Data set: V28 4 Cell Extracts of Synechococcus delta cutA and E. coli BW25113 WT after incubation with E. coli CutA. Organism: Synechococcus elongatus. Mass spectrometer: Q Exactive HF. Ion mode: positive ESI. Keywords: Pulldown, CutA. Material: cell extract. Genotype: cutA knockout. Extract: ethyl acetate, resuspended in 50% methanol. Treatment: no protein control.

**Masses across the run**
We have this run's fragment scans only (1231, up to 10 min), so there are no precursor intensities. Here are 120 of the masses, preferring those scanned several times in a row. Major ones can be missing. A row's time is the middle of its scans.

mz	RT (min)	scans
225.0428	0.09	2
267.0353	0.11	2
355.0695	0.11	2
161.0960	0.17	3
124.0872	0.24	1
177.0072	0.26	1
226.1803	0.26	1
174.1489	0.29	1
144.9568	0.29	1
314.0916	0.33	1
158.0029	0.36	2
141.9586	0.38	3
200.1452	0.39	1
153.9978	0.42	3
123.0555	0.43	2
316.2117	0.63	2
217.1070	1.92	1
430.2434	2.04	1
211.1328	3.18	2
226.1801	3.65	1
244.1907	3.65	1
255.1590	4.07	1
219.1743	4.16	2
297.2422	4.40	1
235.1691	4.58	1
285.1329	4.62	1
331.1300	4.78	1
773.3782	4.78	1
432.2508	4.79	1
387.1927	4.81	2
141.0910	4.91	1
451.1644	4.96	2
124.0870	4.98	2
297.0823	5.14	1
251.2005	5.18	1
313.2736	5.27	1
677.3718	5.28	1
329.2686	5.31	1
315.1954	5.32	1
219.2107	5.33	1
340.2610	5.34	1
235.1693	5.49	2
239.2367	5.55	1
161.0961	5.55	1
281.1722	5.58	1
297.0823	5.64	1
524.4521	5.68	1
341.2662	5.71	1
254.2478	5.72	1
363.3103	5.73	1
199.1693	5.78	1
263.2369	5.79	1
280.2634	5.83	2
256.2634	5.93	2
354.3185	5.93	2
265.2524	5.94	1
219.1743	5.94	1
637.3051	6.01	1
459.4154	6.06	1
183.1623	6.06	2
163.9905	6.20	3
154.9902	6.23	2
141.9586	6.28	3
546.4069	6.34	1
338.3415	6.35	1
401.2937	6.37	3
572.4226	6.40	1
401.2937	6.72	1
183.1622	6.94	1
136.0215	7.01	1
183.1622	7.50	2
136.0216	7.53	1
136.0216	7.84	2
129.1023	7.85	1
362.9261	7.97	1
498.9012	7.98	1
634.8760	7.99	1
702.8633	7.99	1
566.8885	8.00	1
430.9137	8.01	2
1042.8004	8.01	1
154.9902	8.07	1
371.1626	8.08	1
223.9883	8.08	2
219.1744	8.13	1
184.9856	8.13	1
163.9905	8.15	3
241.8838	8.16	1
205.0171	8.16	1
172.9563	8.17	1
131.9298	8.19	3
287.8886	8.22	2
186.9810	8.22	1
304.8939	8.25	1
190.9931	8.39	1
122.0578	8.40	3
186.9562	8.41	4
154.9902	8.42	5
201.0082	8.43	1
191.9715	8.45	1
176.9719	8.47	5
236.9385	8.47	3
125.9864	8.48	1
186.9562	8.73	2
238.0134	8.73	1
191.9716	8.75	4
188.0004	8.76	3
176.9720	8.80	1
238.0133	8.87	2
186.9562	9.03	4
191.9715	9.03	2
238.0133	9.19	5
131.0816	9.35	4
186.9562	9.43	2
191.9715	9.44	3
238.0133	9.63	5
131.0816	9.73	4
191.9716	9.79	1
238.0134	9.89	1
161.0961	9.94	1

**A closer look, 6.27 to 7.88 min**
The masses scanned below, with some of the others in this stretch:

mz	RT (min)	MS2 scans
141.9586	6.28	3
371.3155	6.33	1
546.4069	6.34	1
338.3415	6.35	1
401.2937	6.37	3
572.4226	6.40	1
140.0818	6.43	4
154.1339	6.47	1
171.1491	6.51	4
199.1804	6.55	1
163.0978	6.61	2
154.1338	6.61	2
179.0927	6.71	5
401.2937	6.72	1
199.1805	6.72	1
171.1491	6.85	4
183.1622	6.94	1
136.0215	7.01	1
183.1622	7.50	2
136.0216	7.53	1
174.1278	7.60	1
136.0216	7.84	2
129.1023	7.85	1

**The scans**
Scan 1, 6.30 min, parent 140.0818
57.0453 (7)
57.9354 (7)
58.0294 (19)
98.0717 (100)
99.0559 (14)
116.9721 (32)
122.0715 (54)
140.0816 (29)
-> C6H10N3O+; most likely C6H9N3O as [M+H]+. No structure assigned.
Peak assignments:
57.0453 C2H5N2+
58.0294 C2H4NO+
98.0717 C4H8N3+
99.0559 C4H7N2O+
122.0715 C6H8N3+
140.0816 precursor

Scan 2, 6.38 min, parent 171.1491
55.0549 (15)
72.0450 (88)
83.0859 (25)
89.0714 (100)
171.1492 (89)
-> C9H19N2O+; most likely C9H18N2O as [M+H]+. No structure assigned.
Peak assignments:
55.0549 C4H7+
72.0450 C3H6NO+
83.0859 C6H11+
89.0714 C3H9N2O+
171.1492 precursor
Structure candidates for C9H18N2O [M+H]+, most likely first:
3-Cyclohexyl-1,1-dimethylurea, CN(C)C(=O)NC1CCCCC1, p=0.28
other, p=0.72

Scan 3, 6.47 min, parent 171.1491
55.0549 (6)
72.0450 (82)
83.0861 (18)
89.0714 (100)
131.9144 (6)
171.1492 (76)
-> C9H19N2O+; most likely C9H18N2O as [M+H]+. No structure assigned.
Peak assignments:
55.0549 C4H7+
72.0450 C3H6NO+
83.0861 C6H11+
89.0714 C3H9N2O+
171.1492 precursor
Structure candidates for C9H18N2O [M+H]+, most likely first:
3-Cyclohexyl-1,1-dimethylurea, CN(C)C(=O)NC1CCCCC1, p=0.28
other, p=0.72

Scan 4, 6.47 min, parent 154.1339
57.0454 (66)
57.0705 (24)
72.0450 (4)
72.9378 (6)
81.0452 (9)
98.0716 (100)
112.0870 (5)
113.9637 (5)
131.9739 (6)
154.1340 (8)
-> C8H16N3+; most likely C8H15N3 as [M+H]+. No structure assigned.
Peak assignments:
57.0454 C2H5N2+
57.0705 C4H9+
81.0452 C4H5N2+
98.0716 C4H8N3+
112.0870 C5H10N3+
154.1340 precursor

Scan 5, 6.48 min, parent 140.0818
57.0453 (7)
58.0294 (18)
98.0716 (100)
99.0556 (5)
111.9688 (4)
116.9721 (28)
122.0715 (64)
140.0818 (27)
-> C6H10N3O+; most likely C6H9N3O as [M+H]+. No structure assigned.
Peak assignments:
57.0453 C2H5N2+
58.0294 C2H4NO+
98.0716 C4H8N3+
99.0556 C4H7N2O+
122.0715 C6H8N3+
140.0818 precursor
Structure candidates for C6H9N3O [M+H]+, most likely first:
N-(1-methylpyrazol-4-yl)acetamide, CC(=O)Nc1cnn(C)c1, p=0.07
N-(2-methyl-1H-imidazol-5-yl)acetamide, CC(=O)Nc1cnc(C)[nH]1, p=0.06
other, p=0.87

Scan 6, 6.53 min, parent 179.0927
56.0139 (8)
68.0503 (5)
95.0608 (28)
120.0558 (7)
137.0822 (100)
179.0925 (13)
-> C8H11N4O+; most likely C8H10N4O as [M+H]+. No structure assigned.
Peak assignments:
56.0139 C2H2NO+
68.0503 C4H6N+
95.0608 C5H7N2+
120.0558 C6H6N3+
137.0822 C6H9N4+
179.0925 precursor

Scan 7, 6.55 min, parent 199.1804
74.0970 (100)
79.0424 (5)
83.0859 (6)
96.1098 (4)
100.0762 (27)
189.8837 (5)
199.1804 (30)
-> C11H23N2O+; most likely C11H22N2O as [M+H]+. No structure assigned.
Peak assignments:
74.0970 C4H12N+
83.0859 C6H11+
100.0762 C5H10NO+
199.1804 precursor
Structure candidates for C11H22N2O [M+H]+, most likely first:
3-cyclohexyl-1,1-diethylurea, CCN(CC)C(=O)NC1CCCCC1, p=0.20
other, p=0.80

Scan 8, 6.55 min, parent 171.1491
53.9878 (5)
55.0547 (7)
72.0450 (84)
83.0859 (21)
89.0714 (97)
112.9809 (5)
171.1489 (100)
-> C9H19N2O+; most likely C9H18N2O as [M+H]+. No structure assigned.
Peak assignments:
55.0547 C4H7+
72.0450 C3H6NO+
83.0859 C6H11+
89.0714 C3H9N2O+
171.1489 precursor
Structure candidates for C9H18N2O [M+H]+, most likely first:
3-Cyclohexyl-1,1-dimethylurea, CN(C)C(=O)NC1CCCCC1, p=0.28
other, p=0.72

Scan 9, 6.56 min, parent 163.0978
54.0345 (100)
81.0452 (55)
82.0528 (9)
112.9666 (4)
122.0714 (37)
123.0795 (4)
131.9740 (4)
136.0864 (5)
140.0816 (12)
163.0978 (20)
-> Composition C8H11N4+; not identified further.
Peak assignments:
54.0345 C3H4N+
81.0452 C4H5N2+
122.0714 C6H8N3+
136.0864 C7H10N3+
163.0978 precursor

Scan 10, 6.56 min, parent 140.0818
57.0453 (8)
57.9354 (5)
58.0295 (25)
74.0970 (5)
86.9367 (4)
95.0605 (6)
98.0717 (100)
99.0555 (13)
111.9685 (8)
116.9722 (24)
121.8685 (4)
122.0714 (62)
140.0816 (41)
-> C6H10N3O+; most likely C6H9N3O as [M+H]+. No structure assigned.
Peak assignments:
57.0453 C2H5N2+
58.0295 C2H4NO+
95.0605 C5H7N2+
98.0717 C4H8N3+
99.0555 C4H7N2O+
122.0714 C6H8N3+
140.0816 precursor
Structure candidates for C6H9N3O [M+H]+, most likely first:
N-(1-methylpyrazol-4-yl)acetamide, CC(=O)Nc1cnn(C)c1, p=0.07
N-(2-methyl-1H-imidazol-5-yl)acetamide, CC(=O)Nc1cnc(C)[nH]1, p=0.06
other, p=0.87

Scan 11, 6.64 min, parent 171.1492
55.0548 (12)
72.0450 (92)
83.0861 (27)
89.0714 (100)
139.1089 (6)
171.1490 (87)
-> C9H19N2O+; most likely C9H18N2O as [M+H]+. No structure assigned.
Peak assignments:
55.0548 C4H7+
72.0450 C3H6NO+
83.0861 C6H11+
89.0714 C3H9N2O+
171.1490 precursor
Structure candidates for C9H18N2O [M+H]+, most likely first:
3-Cyclohexyl-1,1-dimethylurea, CN(C)C(=O)NC1CCCCC1, p=0.28
other, p=0.72

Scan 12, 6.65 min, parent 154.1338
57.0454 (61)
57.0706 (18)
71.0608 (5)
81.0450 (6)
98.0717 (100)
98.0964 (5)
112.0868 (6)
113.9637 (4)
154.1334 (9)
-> C8H16N3+; most likely C8H15N3 as [M+H]+. No structure assigned.
Peak assignments:
57.0454 C2H5N2+
57.0706 C4H9+
71.0608 C3H7N2+
81.0450 C4H5N2+
98.0717 C4H8N3+
98.0964 C6H12N+
112.0868 C5H10N3+
154.1334 precursor

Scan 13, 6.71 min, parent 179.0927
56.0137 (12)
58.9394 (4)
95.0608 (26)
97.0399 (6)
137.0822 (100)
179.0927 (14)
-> Composition C8H11N4O+; not identified further.
Peak assignments:
56.0137 C2H2NO+
95.0608 C5H7N2+
97.0399 C4H5N2O+
137.0822 C6H9N4+
179.0927 precursor
Structure candidates for C8H10N4O [M+H]+, most likely first:
5-methyl-3-[(5-methylpyrazol-1-yl)methyl]-1,2,4-oxadiazole, Cc1nc(Cn2nccc2C)no1, p=0.05
5-methyl-3-[(4-methylpyrazol-1-yl)methyl]-1,2,4-oxadiazole, Cc1cnn(Cc2noc(C)n2)c1, p=0.05
other, p=0.90

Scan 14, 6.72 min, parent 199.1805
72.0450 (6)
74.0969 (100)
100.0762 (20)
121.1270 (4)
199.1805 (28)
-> C11H23N2O+; most likely C11H22N2O as [M+H]+. No structure assigned.
Peak assignments:
72.0450 C3H6NO+
74.0969 C4H12N+
100.0762 C5H10NO+
199.1805 precursor
Structure candidates for C11H22N2O [M+H]+, most likely first:
3-cyclohexyl-1,1-diethylurea, CCN(CC)C(=O)NC1CCCCC1, p=0.20
other, p=0.80

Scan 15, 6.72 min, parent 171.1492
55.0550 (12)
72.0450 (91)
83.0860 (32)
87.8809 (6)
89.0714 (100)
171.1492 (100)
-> C9H19N2O+; most likely C9H18N2O as [M+H]+. No structure assigned.
Peak assignments:
55.0550 C4H7+
72.0450 C3H6NO+
83.0860 C6H11+
89.0714 C3H9N2O+
171.1492 precursor
Structure candidates for C9H18N2O [M+H]+, most likely first:
3-Cyclohexyl-1,1-dimethylurea, CN(C)C(=O)NC1CCCCC1, p=0.28
other, p=0.72

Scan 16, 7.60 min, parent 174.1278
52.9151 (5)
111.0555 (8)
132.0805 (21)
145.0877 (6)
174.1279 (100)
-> C12H16N+; most likely C12H15N as [M+H]+. No structure assigned.
Peak assignments:
132.0805 C9H10N+
174.1279 precursor

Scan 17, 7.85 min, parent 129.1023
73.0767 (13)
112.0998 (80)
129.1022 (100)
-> C6H13N2O+; most likely C6H12N2O as [M+H]+. No structure assigned.
Peak assignments:
73.0767 C3H9N2+
129.1022 precursor

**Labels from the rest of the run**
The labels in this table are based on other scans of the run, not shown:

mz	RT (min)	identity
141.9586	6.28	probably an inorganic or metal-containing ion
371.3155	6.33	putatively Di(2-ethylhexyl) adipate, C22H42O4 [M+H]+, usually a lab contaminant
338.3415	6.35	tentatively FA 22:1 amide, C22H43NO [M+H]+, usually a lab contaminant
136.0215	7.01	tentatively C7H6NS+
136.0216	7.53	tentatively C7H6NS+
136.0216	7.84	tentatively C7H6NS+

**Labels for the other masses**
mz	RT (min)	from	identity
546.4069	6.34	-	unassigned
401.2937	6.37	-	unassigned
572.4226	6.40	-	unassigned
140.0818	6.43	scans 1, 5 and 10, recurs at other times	probably C6H9N3O [M+H]+ (perhaps background, or a peak's tail)
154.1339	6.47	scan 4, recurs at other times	probably C8H15N3 [M+H]+ (perhaps background, or a peak's tail)
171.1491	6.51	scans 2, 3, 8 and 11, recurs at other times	probably C9H18N2O [M+H]+ (perhaps background, or a peak's tail)
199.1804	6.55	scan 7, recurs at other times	probably C11H22N2O [M+H]+ (perhaps background, or a peak's tail)
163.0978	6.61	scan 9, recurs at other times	C8H11N4+ (perhaps background, or a peak's tail)
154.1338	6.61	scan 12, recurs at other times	probably C8H15N3 [M+H]+ (perhaps background, or a peak's tail)
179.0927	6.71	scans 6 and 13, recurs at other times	probably C8H10N4O [M+H]+ (perhaps background, or a peak's tail)
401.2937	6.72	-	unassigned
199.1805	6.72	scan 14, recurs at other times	probably C11H22N2O [M+H]+ (perhaps background, or a peak's tail)
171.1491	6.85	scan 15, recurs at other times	probably C9H18N2O [M+H]+ (perhaps background, or a peak's tail)
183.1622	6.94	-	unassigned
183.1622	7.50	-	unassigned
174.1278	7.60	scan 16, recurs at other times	probably C12H15N [M+H]+ (perhaps background, or a peak's tail)
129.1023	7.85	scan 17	probably C6H12N2O [M+H]+